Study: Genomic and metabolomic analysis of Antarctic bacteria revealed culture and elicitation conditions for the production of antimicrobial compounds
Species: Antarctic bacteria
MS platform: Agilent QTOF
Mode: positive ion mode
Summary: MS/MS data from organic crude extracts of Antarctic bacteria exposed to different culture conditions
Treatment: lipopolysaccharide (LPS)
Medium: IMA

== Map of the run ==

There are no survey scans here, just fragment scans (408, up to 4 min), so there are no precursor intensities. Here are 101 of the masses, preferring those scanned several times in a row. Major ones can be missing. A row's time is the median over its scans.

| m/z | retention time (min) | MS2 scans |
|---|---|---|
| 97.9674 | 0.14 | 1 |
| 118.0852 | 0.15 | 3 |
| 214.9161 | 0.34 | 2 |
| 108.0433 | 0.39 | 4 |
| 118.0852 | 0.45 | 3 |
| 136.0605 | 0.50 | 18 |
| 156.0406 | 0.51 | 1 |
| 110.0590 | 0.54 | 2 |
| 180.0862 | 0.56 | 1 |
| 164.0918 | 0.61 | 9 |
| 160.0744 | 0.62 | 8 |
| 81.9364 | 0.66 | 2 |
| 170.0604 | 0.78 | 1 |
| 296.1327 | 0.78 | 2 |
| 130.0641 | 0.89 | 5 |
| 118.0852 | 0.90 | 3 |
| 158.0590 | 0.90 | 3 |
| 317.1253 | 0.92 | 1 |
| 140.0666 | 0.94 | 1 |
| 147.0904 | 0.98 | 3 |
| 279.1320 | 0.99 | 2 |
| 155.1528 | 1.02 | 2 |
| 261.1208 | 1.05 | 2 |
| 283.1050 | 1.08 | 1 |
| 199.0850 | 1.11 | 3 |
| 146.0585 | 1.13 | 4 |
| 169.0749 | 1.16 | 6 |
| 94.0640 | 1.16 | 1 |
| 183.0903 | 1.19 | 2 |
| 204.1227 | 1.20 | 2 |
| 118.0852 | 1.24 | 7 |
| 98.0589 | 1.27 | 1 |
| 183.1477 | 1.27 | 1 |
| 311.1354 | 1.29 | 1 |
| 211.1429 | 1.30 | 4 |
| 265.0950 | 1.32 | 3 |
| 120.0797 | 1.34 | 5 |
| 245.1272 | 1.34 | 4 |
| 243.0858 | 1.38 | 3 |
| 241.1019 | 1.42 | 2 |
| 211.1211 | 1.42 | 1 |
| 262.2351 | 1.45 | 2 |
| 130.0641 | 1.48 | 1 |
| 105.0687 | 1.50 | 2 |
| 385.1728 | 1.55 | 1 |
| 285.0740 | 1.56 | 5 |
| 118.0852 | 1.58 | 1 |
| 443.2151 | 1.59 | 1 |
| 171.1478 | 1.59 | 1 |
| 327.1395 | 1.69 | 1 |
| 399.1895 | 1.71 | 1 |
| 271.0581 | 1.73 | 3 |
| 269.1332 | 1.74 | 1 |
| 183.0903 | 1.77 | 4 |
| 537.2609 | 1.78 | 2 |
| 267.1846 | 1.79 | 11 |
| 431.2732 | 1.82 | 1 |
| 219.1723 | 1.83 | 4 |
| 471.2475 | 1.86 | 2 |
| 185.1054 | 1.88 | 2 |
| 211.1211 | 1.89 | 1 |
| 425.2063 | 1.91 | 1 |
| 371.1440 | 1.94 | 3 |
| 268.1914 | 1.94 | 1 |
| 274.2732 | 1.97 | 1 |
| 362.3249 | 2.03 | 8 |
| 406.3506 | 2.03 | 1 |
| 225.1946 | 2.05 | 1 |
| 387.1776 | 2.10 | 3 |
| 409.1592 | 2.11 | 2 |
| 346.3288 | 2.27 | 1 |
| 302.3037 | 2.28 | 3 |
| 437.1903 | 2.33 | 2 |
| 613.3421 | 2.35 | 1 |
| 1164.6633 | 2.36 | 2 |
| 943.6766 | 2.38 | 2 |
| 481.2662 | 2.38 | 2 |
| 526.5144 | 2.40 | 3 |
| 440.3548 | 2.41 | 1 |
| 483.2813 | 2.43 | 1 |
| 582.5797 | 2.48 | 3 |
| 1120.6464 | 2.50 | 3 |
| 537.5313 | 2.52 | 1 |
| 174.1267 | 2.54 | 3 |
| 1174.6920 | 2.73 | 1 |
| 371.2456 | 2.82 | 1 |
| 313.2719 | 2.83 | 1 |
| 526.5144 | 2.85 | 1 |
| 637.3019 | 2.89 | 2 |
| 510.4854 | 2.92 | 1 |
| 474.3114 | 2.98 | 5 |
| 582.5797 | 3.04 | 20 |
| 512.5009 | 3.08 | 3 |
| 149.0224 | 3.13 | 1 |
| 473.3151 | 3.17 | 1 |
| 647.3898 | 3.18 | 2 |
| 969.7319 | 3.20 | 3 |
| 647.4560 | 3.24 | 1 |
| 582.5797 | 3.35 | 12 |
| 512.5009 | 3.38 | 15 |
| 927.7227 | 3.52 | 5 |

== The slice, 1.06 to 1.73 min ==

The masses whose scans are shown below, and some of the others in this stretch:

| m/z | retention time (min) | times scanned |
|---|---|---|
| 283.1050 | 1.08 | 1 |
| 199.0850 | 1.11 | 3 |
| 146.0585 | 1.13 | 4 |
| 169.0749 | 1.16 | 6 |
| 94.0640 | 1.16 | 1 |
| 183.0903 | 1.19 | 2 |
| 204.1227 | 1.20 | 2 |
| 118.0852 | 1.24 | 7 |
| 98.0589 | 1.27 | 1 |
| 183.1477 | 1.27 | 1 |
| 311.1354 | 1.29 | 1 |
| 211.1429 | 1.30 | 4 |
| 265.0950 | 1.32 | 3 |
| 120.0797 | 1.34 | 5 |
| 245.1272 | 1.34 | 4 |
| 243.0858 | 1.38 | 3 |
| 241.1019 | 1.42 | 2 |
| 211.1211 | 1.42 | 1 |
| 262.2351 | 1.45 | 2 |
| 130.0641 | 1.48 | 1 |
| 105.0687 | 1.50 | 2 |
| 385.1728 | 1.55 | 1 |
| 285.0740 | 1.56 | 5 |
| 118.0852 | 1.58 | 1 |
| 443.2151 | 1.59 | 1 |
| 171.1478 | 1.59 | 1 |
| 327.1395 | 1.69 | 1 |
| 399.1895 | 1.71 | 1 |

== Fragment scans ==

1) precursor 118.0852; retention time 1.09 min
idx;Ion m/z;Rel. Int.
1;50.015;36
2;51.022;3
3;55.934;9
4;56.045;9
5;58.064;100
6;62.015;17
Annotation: Tentative composition C5H12NO2+. Likely class: Carboxylic acids and derivatives.
Peak formulas, by exact mass:
  58.064 C3H8N+ (loss of C2H4O2)

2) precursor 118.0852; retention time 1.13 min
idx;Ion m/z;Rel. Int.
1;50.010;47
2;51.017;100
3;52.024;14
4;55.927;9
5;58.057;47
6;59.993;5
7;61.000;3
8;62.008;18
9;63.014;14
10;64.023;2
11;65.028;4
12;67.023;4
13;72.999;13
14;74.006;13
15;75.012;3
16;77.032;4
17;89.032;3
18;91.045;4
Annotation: Ion formula C5H12NO2+; adduct and structure open. This scan alone may not settle the call. Some main peaks are unassigned, so the spectrum may be mixed.

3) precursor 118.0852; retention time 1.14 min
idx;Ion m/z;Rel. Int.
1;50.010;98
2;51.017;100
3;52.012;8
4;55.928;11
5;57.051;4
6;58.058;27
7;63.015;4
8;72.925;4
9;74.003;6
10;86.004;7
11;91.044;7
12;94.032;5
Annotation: Ion formula C5H12NO2+; adduct and structure open. This scan alone may not settle the call. Some main peaks are unassigned, so the spectrum may be mixed.

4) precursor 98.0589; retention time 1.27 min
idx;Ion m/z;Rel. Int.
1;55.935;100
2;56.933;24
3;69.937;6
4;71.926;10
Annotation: Reads as inorganic or metal-containing ion. This scan alone may not settle the call.

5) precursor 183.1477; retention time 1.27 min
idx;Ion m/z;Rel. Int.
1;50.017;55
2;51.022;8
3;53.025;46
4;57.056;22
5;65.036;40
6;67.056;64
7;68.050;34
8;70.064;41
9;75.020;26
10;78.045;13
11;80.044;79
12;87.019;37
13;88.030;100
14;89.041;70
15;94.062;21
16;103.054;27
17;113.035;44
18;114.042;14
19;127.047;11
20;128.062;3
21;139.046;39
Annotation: Tentative composition C10H19N2O+. This scan alone may not settle the call. Some main peaks are unassigned, so the spectrum may be mixed.

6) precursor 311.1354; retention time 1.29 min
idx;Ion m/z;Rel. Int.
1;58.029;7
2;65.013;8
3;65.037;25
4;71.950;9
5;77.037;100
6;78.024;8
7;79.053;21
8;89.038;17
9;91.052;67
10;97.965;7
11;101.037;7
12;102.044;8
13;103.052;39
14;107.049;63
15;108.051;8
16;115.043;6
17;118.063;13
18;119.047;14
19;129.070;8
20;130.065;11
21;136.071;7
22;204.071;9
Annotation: [M+H]+ of C18H18N2O3; a weak lead is cyclo(L-Tyr-Phe), O=C1NC(Cc2ccc(O)cc2)C(=O)NC1Cc1ccccc1 or something close to it. Likely class: Carboxylic acids and derivatives.
Ranked candidates for C18H18N2O3 [M+H]+:
  cyclo(L-Tyr-Phe), O=C1NC(Cc2ccc(O)cc2)C(=O)NC1Cc1ccccc1, p=33%
  something else, p=67%
Peak formulas, by exact mass:
  58.029 C2H4NO+
  65.013 C3HN2+
  65.037 C5H5+
  77.037 C6H5+
  79.053 C6H7+
  89.038 C7H5+
  91.052 C7H7+
  101.037 C8H5+
  107.049 C7H7O+
  118.063 C8H8N+
  119.047 C8H7O+
  129.070 C10H9+
  130.065 C9H8N+

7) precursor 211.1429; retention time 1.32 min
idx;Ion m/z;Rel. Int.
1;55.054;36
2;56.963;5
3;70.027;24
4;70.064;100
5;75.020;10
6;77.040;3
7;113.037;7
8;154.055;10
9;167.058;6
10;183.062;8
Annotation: Likely formula C11H18N2O2 ([M+H]+, ion C11H19N2O2+).
Ranked candidates for C11H18N2O2 [M+H]+:
  Cyclo(proline-leucine), CC(C)CC1NC(=O)C2CCCN2C1=O, p=29%
  something else, p=71%
Peak formulas, by exact mass:
  55.054 C4H7+
  70.027 C3H4NO+
  70.064 C4H8N+
  113.037 C9H5+

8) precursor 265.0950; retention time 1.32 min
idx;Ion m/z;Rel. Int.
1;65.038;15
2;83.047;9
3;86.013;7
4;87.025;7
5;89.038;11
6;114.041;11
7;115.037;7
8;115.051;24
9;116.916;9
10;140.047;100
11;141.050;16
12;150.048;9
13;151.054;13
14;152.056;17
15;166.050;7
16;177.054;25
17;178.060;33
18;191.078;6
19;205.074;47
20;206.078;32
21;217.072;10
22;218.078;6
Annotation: Tentative composition C16H13N2O2+. This scan alone may not settle the call. Some main peaks are unassigned, so the spectrum may be mixed.

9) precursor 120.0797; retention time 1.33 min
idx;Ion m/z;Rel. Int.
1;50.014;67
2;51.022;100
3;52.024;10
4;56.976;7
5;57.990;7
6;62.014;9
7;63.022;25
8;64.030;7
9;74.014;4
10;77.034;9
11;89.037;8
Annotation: Ion formula C8H10N+; adduct and structure open.
Peak formulas, by exact mass:
  51.022 C4H3+ (loss of C4H7N)
  63.022 C5H3+ (loss of C3H7N)
  89.037 C7H5+ (loss of CH5N)

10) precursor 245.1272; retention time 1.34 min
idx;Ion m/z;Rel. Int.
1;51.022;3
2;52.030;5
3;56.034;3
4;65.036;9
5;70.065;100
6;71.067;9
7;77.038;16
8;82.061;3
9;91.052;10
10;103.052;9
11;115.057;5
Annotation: Likely cyclo(L-Phe-D-Pro), O=C1NC(Cc2ccccc2)C(=O)N2CCCC12 or a close isomer (C14H16N2O2, [M+H]+).
Peak formulas, by exact mass:
  70.065 C4H8N+
  77.038 C6H5+

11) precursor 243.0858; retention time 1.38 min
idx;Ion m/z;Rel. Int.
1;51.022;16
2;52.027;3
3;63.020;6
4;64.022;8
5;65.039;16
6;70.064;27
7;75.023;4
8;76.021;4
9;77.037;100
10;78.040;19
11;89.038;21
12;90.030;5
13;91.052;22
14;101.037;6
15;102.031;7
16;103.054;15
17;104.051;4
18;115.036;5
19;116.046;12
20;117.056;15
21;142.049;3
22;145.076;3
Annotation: Tentative: lumichrome (C12H10N4O2, [M+H]+), Cc1cc2nc3[nH]c(=O)[nH]c(=O)c3nc2cc1C, or a close isomer. Class: Pteridines and derivatives.
Peak formulas, by exact mass:
  51.022 C4H3+
  65.039 C5H5+
  77.037 C6H5+
  89.038 C7H5+
  101.037 C8H5+
  103.054 C8H7+
  116.046 C3H6N3O2+
  145.076 C9H9N2+ (loss of C3H2N2O2)

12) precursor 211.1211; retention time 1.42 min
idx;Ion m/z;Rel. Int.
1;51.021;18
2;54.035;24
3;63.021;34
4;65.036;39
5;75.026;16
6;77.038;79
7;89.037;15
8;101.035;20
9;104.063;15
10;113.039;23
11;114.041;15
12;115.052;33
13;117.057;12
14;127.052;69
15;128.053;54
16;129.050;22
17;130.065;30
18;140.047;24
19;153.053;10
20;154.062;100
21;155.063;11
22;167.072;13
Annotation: Tentative composition C14H15N2+. This scan alone may not settle the call. Some main peaks are unassigned, so the spectrum may be mixed.

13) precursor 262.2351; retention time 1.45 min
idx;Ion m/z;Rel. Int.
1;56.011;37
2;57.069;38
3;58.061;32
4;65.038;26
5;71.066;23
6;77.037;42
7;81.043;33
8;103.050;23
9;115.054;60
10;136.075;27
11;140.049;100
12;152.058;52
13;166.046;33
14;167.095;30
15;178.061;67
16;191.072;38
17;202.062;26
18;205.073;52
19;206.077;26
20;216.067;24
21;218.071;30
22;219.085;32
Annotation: Tentative composition C14H32NO3+. This scan alone may not settle the call. Some main peaks are unassigned, so the spectrum may be mixed.

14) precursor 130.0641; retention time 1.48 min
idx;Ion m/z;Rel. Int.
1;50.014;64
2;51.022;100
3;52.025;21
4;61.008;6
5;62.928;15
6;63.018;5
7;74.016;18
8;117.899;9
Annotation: Formula C9H7N, ion [M+H]+. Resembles Quinoline (c1ccc2ncccc2c1) but not peak for peak; possibly an isomer. Compound class: Organoheterocyclic compounds / Quinolines and derivatives.
Peak formulas, by exact mass:
  51.022 C4H3+ (loss of C5H5N)

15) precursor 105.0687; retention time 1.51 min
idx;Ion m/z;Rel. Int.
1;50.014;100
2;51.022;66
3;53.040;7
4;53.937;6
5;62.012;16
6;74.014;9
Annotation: Ion formula C8H9+; adduct and structure open.
Peak formulas, by exact mass:
  51.022 C4H3+ (loss of C4H6)

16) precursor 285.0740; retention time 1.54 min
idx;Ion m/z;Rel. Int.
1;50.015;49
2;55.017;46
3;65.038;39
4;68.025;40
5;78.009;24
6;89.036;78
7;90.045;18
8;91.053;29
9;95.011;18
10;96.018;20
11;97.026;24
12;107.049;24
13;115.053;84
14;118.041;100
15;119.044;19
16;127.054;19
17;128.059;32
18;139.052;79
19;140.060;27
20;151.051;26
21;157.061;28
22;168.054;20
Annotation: Likely formula C16H12O5 ([M+H]+, ion C16H13O5+).
Ranked candidates for C16H12O5 [M+H]+:
  Glycitein, COc1cc2c(=O)c(-c3ccc(O)cc3)coc2cc1O, p=27%
  something else, p=73%
Peak formulas, by exact mass:
  55.017 C3H3O+
  65.038 C5H5+
  91.053 C7H7+
  107.049 C7H7O+
  115.053 C9H7+
  127.054 C10H7+

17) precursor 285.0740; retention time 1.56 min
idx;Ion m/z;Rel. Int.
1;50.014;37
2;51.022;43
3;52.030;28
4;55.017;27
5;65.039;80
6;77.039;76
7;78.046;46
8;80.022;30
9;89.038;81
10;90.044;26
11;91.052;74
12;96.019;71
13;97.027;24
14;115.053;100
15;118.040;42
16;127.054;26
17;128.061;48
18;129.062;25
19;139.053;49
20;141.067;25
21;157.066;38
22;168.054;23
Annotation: Likely formula C16H12O5 ([M+H]+, ion C16H13O5+).
Ranked candidates for C16H12O5 [M+H]+:
  Glycitein, COc1cc2c(=O)c(-c3ccc(O)cc3)coc2cc1O, p=27%
  something else, p=73%
Peak formulas, by exact mass:
  51.022 C4H3+
  55.017 C3H3O+
  65.039 C5H5+
  77.039 C6H5+
  89.038 C7H5+
  91.052 C7H7+
  97.027 C5H5O2+
  115.053 C9H7+
  127.054 C10H7+
  139.053 C11H7+
  157.066 C11H9O+

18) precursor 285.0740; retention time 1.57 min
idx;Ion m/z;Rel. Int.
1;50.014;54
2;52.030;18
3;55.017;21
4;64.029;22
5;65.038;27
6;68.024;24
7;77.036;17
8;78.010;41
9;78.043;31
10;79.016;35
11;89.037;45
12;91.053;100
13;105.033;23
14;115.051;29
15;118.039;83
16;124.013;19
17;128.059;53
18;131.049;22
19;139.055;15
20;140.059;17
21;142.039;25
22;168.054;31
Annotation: Likely formula C16H12O5 ([M+H]+, ion C16H13O5+).
Ranked candidates for C16H12O5 [M+H]+:
  Prunetin, COc1cc(O)c2c(=O)c(-c3ccc(O)cc3)coc2c1, p=10%
  Glycitein, COc1cc2c(=O)c(-c3ccc(O)cc3)coc2cc1O, p=4%
  something else, p=86%
Peak formulas, by exact mass:
  55.017 C3H3O+
  65.038 C5H5+
  79.016 C5H3O+
  89.037 C7H5+
  91.053 C7H7+
  105.033 C7H5O+
  131.049 C9H7O+
  139.055 C11H7+

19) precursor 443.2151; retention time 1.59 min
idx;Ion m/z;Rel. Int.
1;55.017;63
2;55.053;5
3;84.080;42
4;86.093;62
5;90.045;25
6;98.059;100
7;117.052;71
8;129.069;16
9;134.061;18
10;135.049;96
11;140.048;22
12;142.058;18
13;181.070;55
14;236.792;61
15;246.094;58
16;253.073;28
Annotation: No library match. No confident formula. Small ions: 84.080 C5H10N+, 55.017 C3H3O+. Commonly read as 84.080 (lysine or pipecolate immonium), though other structures fit.

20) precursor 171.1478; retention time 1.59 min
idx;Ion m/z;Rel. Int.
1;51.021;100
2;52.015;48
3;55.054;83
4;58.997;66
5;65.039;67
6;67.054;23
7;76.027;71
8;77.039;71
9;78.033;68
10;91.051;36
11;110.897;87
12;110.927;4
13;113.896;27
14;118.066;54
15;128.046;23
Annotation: Ion formula C9H19N2O+; adduct and structure open. This scan alone may not settle the call. Some main peaks are unassigned, so the spectrum may be mixed.

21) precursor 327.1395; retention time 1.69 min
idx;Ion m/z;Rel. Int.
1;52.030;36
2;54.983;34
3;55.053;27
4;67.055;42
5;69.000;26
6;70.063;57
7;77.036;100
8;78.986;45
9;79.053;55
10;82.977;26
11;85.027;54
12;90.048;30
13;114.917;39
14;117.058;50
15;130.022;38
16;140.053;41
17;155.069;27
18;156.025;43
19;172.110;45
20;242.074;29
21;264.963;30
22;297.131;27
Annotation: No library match. No confident formula. Precursor loses CH2O to 297.131. Small ions: 67.055 C5H7+, 55.053 C4H7+.

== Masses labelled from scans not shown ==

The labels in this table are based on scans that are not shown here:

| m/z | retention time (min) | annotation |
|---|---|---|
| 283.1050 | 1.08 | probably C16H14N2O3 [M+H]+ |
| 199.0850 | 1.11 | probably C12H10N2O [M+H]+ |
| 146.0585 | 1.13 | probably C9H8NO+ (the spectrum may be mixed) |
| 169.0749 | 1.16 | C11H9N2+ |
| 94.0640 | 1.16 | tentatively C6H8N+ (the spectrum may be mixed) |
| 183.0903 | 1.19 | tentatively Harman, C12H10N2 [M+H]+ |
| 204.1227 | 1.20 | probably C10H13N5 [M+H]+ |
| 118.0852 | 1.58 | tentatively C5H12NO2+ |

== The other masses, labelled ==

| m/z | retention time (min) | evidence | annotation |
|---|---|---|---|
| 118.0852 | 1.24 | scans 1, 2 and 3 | tentatively C5H12NO2+ |
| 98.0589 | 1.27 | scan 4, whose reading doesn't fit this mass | no label |
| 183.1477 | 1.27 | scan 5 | tentatively C10H19N2O+ (the spectrum may be mixed) |
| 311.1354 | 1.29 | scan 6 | tentatively cyclo(L-Tyr-Phe) or an isomer, C18H18N2O3 [M+H]+ |
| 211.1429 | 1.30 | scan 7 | probably C11H18N2O2 [M+H]+ |
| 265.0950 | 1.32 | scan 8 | tentatively C16H13N2O2+ (the spectrum may be mixed) |
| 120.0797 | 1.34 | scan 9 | C8H10N+ |
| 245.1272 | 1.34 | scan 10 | likely cyclo(L-Phe-D-Pro) or an isomer, C14H16N2O2 [M+H]+ |
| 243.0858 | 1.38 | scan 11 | tentatively lumichrome or an isomer, C12H10N4O2 [M+H]+ |
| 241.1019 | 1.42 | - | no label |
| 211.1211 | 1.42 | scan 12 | tentatively C14H15N2+ (the spectrum may be mixed) |
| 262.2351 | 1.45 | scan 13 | tentatively C14H32NO3+ (the spectrum may be mixed) |
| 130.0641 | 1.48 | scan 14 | tentatively Quinoline or an isomer, C9H7N [M+H]+ |
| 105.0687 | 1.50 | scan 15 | C8H9+ |
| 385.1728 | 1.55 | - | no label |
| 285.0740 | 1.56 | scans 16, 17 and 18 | probably C16H12O5 [M+H]+ |
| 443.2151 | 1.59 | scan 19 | no label |
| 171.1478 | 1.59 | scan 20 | probably C9H19N2O+ (the spectrum may be mixed) |
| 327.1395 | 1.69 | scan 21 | no label |
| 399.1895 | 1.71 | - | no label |